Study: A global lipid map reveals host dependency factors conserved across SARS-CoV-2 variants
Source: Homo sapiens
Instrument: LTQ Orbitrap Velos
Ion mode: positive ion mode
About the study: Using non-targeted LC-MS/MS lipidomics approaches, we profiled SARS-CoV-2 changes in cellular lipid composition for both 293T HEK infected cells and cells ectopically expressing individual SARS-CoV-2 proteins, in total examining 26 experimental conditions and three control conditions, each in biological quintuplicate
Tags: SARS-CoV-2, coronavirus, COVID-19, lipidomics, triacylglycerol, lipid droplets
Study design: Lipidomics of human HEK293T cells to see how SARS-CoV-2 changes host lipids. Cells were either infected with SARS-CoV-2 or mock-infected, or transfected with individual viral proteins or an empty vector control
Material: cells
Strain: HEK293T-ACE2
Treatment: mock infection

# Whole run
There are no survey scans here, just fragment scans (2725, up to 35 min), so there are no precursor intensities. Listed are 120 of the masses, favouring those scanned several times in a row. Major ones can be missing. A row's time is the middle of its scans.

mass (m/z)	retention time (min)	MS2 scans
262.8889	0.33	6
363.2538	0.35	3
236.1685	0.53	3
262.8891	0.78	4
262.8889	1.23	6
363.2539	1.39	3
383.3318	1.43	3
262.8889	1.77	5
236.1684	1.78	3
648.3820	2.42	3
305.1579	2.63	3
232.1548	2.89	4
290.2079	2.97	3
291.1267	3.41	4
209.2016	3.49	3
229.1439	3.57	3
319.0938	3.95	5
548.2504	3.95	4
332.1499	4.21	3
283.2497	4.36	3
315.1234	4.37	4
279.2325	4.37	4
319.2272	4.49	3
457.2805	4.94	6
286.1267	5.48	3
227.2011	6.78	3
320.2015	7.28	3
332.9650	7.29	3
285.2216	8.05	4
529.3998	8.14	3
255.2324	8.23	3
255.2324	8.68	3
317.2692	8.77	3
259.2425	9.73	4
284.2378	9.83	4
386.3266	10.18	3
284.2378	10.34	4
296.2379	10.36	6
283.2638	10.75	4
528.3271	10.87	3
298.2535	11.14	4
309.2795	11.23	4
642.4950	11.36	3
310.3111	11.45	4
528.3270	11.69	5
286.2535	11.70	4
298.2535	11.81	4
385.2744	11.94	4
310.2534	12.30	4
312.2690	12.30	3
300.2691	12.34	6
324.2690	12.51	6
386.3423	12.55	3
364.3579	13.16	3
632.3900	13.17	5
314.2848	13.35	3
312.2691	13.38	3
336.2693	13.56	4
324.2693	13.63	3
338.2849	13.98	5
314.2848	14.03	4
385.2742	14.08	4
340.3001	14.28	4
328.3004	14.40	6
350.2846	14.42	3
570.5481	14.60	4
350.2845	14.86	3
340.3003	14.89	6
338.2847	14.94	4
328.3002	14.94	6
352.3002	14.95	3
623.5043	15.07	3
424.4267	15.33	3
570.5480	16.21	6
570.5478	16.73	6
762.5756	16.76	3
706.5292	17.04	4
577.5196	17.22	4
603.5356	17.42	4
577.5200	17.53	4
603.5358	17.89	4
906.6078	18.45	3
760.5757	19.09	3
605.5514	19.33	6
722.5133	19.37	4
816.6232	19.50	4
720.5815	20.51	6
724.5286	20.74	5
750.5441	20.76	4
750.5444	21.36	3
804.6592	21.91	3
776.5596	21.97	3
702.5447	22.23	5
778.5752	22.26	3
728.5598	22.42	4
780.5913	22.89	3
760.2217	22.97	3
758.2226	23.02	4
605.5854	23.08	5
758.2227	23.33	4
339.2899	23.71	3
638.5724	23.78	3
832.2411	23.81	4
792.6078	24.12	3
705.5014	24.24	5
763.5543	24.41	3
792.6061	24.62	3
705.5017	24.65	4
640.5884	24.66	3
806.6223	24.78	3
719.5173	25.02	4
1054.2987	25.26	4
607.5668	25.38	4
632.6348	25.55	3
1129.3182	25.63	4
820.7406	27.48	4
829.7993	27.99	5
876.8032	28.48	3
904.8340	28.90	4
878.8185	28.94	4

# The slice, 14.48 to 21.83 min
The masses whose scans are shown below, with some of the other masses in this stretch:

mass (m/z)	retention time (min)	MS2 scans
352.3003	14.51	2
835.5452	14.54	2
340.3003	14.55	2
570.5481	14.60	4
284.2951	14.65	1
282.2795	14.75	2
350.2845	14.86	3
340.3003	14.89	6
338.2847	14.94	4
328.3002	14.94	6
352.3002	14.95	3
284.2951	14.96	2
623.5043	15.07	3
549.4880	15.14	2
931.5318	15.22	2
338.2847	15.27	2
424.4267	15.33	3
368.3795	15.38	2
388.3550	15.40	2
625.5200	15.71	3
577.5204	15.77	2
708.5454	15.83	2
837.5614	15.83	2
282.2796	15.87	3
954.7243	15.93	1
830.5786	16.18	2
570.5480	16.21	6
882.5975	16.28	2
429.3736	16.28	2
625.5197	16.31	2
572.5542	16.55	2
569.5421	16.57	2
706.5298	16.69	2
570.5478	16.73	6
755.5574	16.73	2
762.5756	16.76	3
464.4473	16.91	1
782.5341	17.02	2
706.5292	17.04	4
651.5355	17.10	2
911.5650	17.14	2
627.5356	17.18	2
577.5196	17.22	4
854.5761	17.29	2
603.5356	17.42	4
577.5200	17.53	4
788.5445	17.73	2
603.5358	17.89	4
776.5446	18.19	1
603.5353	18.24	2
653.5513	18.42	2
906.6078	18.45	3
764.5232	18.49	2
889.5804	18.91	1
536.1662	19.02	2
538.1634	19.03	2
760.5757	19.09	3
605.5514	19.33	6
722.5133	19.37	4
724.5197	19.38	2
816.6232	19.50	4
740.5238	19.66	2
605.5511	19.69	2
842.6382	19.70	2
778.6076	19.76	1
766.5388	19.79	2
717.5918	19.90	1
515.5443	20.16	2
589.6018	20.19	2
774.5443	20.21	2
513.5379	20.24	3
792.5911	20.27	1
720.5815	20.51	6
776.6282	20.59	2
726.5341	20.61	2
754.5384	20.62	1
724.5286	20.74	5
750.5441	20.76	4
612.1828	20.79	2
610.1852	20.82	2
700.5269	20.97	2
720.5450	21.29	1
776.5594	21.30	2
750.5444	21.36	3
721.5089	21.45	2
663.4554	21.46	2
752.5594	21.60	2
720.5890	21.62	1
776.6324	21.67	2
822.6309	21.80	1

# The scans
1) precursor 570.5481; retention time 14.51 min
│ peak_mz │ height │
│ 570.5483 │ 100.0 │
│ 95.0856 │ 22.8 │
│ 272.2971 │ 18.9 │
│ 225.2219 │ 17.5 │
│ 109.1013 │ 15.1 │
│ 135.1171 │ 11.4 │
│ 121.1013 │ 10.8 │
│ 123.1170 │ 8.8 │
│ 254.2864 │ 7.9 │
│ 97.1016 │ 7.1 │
Fragments with one fitting formula: 135.1171 C10H15+, 123.1170 C9H15+, 121.1013 C9H13+, 109.1013 C8H13+, 97.1016 C7H13+, 95.0856 C7H11+.

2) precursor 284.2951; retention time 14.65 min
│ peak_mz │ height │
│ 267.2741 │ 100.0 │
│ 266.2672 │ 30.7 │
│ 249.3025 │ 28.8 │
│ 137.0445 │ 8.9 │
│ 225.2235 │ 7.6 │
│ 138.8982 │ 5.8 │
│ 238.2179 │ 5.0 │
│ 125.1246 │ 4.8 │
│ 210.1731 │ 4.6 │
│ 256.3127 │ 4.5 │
Tentative composition C18H38NO+. Much of the strong signal is not assigned to this ion.

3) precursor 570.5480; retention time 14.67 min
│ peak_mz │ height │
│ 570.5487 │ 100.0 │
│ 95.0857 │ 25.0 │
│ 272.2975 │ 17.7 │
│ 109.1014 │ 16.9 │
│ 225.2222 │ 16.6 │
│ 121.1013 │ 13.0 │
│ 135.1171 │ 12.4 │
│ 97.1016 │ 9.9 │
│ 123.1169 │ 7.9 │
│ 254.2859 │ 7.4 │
Fragments with one fitting formula: 135.1171 C10H15+, 123.1169 C9H15+, 121.1013 C9H13+, 109.1014 C8H13+, 97.1016 C7H13+, 95.0857 C7H11+.

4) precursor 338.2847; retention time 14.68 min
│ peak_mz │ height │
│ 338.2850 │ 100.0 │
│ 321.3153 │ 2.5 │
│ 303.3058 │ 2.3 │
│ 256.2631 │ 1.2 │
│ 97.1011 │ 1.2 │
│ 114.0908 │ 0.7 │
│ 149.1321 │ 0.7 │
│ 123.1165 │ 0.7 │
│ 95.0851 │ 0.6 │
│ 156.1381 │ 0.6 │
Fragments with one fitting formula: 123.1165 C9H15+, 97.1011 C7H13+.

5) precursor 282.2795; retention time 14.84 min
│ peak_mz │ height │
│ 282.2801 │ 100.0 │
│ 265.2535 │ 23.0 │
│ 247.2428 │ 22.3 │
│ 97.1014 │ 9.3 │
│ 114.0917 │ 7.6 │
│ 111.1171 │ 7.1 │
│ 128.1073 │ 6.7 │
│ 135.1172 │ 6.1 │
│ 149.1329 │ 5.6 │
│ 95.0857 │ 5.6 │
A weak lead: FA 18:1 amide, C18H35NO, [M+H]+. Confidence 0.61.
Annotated peaks: 282.2801 C18H36NO+ precursor; 265.2535 C18H33O+ loss of NH3; 247.2428 C18H31+ loss of H2O + NH3; 149.1329 C11H17+; 135.1172 C10H15+; 128.1073 C7H14NO+; 114.0917 C6H12NO+; 111.1171 C8H15+; 97.1014 C7H13+; 95.0857 C7H11+

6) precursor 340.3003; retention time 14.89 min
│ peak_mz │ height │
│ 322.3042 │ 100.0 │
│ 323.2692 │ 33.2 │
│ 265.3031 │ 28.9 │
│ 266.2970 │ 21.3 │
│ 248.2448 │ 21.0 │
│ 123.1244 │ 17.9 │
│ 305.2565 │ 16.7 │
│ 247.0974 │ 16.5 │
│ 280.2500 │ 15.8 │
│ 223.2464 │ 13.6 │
The ion is C24H38N+. A better scan would help confirm this. Much of the strong signal is not assigned to this ion.

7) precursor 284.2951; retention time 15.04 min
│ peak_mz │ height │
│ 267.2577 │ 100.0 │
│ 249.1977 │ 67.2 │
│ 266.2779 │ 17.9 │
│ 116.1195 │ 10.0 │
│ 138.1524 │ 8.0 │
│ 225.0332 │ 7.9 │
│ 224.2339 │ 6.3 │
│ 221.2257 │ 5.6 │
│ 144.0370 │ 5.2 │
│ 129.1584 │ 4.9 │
Tentative composition C18H38NO+.

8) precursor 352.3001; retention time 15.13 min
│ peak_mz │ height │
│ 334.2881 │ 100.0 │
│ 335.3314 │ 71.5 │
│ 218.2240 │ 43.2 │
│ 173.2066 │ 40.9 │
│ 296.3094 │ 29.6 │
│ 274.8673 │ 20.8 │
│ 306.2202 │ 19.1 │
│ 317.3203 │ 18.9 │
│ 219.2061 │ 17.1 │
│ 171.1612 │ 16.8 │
No annotation.

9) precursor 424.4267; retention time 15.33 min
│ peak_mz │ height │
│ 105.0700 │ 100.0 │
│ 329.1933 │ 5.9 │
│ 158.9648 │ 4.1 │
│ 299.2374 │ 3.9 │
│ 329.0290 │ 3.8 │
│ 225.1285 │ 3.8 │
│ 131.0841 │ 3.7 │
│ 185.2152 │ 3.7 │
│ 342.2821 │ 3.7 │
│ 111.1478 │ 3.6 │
Fragments with one fitting formula: 105.0700 C8H9+. Candidate ion formulas, none certain: C26H54N3O+ 0.12.

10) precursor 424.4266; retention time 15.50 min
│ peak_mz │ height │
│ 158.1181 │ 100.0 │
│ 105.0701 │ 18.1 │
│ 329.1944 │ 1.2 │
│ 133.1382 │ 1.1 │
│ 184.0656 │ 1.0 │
Fragments with one fitting formula: 158.1181 C8H16NO2+, 105.0701 C8H9+.

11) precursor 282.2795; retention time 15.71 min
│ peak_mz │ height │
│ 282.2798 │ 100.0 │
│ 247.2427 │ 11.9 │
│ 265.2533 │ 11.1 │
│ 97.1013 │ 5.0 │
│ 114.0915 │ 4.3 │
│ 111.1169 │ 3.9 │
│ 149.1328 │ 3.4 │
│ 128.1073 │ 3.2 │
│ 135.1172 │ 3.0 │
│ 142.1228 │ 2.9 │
A weak lead: FA 18:1 amide, C18H35NO, [M+H]+. Confidence 0.61.
Annotated peaks: 282.2798 C18H36NO+ precursor; 265.2533 C18H33O+ loss of NH3; 247.2427 C18H31+ loss of H2O + NH3; 149.1328 C11H17+; 142.1228 C8H16NO+; 135.1172 C10H15+; 128.1073 C7H14NO+; 114.0915 C6H12NO+; 111.1169 C8H15+; 97.1013 C7H13+

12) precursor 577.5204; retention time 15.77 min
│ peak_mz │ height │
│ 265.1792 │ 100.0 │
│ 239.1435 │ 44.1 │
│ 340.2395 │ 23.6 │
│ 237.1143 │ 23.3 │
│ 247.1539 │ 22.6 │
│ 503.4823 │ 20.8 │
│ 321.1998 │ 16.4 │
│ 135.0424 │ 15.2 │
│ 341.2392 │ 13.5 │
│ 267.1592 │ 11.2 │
The ion is C37H69O4+. A better scan would help confirm this.

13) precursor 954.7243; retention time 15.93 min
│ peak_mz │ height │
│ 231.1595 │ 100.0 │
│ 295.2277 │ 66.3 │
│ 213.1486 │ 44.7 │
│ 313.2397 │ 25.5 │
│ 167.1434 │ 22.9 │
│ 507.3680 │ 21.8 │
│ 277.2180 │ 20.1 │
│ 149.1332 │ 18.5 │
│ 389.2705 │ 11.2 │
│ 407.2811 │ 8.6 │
Fragments with one fitting formula: 167.1434 C11H19O+, 149.1332 C11H17+.

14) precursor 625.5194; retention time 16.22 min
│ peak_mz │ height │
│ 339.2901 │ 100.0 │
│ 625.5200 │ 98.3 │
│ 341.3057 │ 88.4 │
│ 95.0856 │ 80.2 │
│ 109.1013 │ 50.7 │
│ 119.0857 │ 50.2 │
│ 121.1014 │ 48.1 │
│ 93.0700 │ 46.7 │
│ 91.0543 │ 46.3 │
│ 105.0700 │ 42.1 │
Tentative composition C41H69O4+. Confidence 0.79. Likely class: Glycerolipids.
Annotated peaks: 625.5200 C41H69O4+ precursor; 341.3057 C21H41O3+; 339.2901 C21H39O3+; 121.1014 C9H13+; 119.0857 C9H11+; 109.1013 C8H13+; 105.0700 C8H9+; 95.0856 C7H11+; 93.0700 C7H9+; 91.0543 C7H7+

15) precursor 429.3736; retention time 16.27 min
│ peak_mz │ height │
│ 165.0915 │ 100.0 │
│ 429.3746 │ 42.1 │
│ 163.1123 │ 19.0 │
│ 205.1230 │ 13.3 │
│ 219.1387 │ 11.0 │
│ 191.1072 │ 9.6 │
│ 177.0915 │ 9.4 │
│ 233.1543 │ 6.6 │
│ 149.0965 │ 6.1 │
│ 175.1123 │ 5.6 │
The ion is C29H49O2+. Confidence 0.91. Likely class: Prenol lipids.
Annotated peaks: 429.3746 C29H49O2+ precursor; 233.1543 C15H21O2+; 219.1387 C14H19O2+; 205.1230 C13H17O2+; 191.1072 C12H15O2+; 177.0915 C11H13O2+; 175.1123 C12H15O+; 165.0915 C10H13O2+; 163.1123 C11H15O+; 149.0965 C10H13O+

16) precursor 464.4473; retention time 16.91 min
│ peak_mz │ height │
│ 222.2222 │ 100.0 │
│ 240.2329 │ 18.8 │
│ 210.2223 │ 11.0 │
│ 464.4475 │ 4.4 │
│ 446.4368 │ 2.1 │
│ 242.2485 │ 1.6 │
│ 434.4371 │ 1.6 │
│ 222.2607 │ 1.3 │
The ion is C30H58NO2+. Confidence 1.00. Likely class: Sphingolipids.
Annotated peaks: 464.4475 C30H58NO2+ precursor; 240.2329 C15H30NO+; 222.2222 C15H28N+; 210.2223 C14H28N+

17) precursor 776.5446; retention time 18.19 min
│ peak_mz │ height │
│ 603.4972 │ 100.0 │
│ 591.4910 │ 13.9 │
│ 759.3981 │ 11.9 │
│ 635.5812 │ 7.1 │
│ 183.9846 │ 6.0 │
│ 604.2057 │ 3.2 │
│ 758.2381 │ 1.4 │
Tentative composition C41H79NO10P+. A better scan would help confirm this.

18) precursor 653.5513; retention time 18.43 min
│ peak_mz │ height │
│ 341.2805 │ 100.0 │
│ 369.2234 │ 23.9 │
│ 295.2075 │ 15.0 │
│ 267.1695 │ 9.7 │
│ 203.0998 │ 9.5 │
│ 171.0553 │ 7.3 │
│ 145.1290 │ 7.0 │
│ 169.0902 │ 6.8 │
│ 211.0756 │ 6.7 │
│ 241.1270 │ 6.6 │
The ion is C43H73O4+. A better scan would help confirm this.

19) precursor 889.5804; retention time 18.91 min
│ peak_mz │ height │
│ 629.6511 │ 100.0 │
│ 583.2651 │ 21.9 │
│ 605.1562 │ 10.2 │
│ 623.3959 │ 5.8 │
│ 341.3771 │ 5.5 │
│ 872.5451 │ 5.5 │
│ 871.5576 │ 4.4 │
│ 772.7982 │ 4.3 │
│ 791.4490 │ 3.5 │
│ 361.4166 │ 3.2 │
Tentative composition C47H86O13P+. A better scan would help confirm this. Much of the strong signal is not assigned to this ion.

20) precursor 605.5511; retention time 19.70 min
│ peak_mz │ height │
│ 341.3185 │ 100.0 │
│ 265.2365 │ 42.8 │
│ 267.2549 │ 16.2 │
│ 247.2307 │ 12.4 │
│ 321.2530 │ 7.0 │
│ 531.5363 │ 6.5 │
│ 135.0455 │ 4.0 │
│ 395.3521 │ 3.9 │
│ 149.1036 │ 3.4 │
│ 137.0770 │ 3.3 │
The ion is C39H73O4+. A better scan would help confirm this. Much of the strong signal is not assigned to this ion.

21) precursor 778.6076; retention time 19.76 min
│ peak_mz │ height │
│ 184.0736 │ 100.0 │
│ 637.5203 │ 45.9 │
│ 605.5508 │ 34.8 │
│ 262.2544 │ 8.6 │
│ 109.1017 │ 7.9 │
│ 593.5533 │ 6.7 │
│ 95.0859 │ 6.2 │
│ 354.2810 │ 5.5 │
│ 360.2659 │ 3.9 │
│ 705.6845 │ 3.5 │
Fragments with one fitting formula: 109.1017 C8H13+, 95.0859 C7H11+.

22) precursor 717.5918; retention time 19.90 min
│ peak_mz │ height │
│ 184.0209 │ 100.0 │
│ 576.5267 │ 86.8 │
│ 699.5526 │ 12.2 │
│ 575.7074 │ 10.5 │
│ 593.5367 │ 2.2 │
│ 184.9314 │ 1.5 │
Tentative composition C40H82N2O6P+. A better scan would help confirm this. Much of the strong signal is not assigned to this ion.

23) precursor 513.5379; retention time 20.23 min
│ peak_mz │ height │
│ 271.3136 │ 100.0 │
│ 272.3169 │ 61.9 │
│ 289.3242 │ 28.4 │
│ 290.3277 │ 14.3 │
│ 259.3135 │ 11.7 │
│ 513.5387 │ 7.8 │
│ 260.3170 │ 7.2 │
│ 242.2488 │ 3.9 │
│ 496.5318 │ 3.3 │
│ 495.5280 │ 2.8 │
Reads as inorganic or metal-containing ion. A better scan would help confirm this. Confidence 0.78.

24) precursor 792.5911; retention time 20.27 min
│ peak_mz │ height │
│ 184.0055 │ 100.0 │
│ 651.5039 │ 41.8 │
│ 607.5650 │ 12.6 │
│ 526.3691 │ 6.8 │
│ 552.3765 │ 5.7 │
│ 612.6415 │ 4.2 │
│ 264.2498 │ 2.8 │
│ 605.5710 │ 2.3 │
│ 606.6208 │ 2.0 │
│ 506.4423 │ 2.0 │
Tentative composition C46H83NO7P+. A better scan would help confirm this.

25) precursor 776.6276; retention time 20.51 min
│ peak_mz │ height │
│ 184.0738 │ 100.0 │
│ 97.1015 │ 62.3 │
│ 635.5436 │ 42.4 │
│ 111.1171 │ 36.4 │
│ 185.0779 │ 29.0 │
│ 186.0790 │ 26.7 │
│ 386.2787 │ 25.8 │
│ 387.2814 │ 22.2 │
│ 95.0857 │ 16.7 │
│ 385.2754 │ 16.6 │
Fragments with one fitting formula: 111.1171 C8H15+, 97.1015 C7H13+, 95.0857 C7H11+.

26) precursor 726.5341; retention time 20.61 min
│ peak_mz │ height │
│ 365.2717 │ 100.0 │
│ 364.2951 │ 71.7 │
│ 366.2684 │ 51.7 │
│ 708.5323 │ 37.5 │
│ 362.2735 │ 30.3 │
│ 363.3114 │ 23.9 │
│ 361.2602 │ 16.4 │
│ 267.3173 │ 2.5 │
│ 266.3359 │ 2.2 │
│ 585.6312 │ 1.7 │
Tentative composition C41H75NO7P+. The selected precursor is its M+2 isotope peak. Confidence 0.53.

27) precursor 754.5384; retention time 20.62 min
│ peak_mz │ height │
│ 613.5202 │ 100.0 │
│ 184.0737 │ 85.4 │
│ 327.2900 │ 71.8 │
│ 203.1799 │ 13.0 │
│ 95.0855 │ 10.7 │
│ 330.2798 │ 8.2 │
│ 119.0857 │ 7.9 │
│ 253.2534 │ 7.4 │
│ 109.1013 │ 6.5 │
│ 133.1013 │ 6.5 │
The ion is C42H77NO8P+. Confidence 1.00. Likely class: Glycerophospholipids.
Annotated peaks: 613.5202 C40H69O4+; 330.2798 C22H36NO+; 327.2900 C20H39O3+; 253.2534 C17H33O+; 203.1799 C15H23+; 184.0737 C5H15NO4P+; 133.1013 C10H13+; 119.0857 C9H11+; 109.1013 C8H13+; 95.0855 C7H11+

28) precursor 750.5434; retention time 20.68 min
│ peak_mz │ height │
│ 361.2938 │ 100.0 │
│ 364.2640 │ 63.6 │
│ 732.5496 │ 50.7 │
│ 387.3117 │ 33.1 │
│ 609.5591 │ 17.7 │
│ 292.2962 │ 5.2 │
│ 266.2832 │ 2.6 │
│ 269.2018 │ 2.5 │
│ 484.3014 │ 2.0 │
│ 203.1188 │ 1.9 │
The ion is C43H77NO7P+. A better scan would help confirm this.

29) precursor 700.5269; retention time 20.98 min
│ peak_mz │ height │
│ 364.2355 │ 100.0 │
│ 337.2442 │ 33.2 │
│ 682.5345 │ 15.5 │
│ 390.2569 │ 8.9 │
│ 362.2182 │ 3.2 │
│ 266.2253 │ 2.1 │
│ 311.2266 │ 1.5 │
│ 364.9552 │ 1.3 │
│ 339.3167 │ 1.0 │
The ion is C39H75NO7P+. A better scan would help confirm this.

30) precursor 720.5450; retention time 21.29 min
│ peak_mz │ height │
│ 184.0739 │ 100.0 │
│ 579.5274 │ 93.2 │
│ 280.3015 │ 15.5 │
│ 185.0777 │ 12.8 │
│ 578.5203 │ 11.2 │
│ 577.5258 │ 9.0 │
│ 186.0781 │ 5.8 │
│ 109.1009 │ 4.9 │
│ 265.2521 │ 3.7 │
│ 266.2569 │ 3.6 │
Tentative composition C39H77NO8P+. The selected precursor is its M+2 isotope peak. Confidence 0.58.

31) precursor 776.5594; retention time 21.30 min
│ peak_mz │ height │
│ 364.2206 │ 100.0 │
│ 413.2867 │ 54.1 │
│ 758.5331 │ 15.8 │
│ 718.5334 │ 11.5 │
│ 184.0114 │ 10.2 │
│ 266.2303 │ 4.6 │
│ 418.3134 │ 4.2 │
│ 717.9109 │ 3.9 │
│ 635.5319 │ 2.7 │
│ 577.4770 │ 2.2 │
Tentative composition C45H79NO7P+. Confidence 0.51.
Annotated peaks: 718.5334 C43H75O6P+•

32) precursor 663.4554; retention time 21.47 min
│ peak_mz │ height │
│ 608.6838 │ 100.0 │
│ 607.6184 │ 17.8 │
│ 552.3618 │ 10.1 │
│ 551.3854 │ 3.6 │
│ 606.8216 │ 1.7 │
The ion is C42H64O4P+. A better scan would help confirm this. Much of the strong signal is not assigned to this ion.

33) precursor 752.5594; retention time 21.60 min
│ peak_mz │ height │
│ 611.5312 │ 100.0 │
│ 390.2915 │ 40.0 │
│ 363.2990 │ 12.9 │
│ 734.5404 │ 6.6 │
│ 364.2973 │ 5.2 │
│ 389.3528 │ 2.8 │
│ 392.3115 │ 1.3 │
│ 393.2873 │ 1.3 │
Tentative composition C43H79NO7P+. Confidence 0.80. Likely class: Glycerophospholipids.
Annotated peaks: 364.2973 C19H43NO3P+

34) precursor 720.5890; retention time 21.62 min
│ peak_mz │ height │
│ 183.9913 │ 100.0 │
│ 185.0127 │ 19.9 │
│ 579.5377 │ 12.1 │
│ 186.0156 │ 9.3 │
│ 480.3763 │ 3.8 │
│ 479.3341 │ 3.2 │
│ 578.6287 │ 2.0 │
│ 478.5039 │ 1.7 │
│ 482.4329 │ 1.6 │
Tentative composition C40H83NO7P+. Another ion of the same compound would help confirm this.

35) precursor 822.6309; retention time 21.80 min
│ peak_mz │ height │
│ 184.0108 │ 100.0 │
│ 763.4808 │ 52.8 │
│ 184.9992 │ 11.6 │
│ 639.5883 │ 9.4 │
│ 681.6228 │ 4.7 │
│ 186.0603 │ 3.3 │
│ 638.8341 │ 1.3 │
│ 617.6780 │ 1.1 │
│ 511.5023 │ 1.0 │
Tentative composition C48H87NO7P+. The selected precursor is its M+2 isotope peak.

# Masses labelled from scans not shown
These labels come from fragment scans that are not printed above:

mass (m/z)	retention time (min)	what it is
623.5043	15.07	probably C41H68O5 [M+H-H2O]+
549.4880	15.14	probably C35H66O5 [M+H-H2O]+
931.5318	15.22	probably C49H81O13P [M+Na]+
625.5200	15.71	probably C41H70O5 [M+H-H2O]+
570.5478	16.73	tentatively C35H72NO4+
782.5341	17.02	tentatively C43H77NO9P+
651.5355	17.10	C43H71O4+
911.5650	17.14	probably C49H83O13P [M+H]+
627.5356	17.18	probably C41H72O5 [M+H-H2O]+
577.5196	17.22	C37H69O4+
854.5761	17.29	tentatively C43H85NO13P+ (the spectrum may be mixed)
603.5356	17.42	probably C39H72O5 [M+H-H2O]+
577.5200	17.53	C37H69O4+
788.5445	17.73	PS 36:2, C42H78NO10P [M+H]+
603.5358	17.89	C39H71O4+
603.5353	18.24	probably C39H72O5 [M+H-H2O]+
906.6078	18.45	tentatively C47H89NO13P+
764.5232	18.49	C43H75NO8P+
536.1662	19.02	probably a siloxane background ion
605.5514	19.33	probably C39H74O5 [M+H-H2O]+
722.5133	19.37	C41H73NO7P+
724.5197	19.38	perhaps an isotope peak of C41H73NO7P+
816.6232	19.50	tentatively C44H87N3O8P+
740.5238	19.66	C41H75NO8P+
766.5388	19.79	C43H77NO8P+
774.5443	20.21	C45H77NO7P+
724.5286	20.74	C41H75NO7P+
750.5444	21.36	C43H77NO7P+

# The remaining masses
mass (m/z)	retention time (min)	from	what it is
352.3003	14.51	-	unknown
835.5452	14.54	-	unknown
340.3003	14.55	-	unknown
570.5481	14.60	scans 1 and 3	unknown
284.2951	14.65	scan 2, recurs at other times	tentatively C18H38NO+ (the spectrum may be mixed) (perhaps background, or a peak's tail)
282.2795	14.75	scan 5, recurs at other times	tentatively FA 18:1 amide, C18H35NO [M+H]+, usually a lab contaminant (perhaps background, or a peak's tail)
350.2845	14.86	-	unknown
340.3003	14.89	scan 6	probably C24H38N+ (the spectrum may be mixed)
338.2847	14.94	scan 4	unknown
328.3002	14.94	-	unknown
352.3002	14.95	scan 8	unknown
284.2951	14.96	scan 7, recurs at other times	tentatively C18H38NO+ (perhaps background, or a peak's tail)
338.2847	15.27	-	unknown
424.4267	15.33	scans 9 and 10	unknown
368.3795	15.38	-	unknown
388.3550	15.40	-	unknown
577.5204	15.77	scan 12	probably C37H69O4+
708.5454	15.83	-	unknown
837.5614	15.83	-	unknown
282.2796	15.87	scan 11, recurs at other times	tentatively FA 18:1 amide, C18H35NO [M+H]+, usually a lab contaminant (perhaps background, or a peak's tail)
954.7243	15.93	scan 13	unknown
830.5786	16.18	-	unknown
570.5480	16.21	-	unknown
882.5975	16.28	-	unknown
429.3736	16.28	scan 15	C29H49O2+
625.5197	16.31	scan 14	tentatively C41H69O4+
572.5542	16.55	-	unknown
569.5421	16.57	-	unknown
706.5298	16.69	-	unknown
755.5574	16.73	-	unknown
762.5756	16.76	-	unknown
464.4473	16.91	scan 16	C30H58NO2+
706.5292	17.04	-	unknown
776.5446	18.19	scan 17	tentatively C41H79NO10P+
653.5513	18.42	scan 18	probably C43H73O4+
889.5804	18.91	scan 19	tentatively C47H86O13P+ (the spectrum may be mixed)
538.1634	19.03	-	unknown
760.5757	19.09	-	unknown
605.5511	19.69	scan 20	probably C39H73O4+ (the spectrum may be mixed)
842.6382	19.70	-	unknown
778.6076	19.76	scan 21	unknown
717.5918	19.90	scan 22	tentatively C40H82N2O6P+ (the spectrum may be mixed)
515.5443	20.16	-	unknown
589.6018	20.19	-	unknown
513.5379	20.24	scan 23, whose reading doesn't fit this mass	unknown
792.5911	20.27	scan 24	tentatively C46H83NO7P+
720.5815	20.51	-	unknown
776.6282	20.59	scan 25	unknown
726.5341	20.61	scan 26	perhaps an isotope peak of C41H75NO7P+
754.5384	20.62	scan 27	C42H77NO8P+
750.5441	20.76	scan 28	probably C43H77NO7P+
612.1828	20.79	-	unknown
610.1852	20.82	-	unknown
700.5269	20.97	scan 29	probably C39H75NO7P+
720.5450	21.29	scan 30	perhaps an isotope peak of C39H77NO8P+
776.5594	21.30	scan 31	tentatively C45H79NO7P+
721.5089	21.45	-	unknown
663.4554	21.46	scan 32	probably C42H64O4P+ (the spectrum may be mixed)
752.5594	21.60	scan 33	tentatively C43H79NO7P+
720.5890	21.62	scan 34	tentatively C40H83NO7P+
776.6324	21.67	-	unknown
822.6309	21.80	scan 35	perhaps an isotope peak of C48H87NO7P+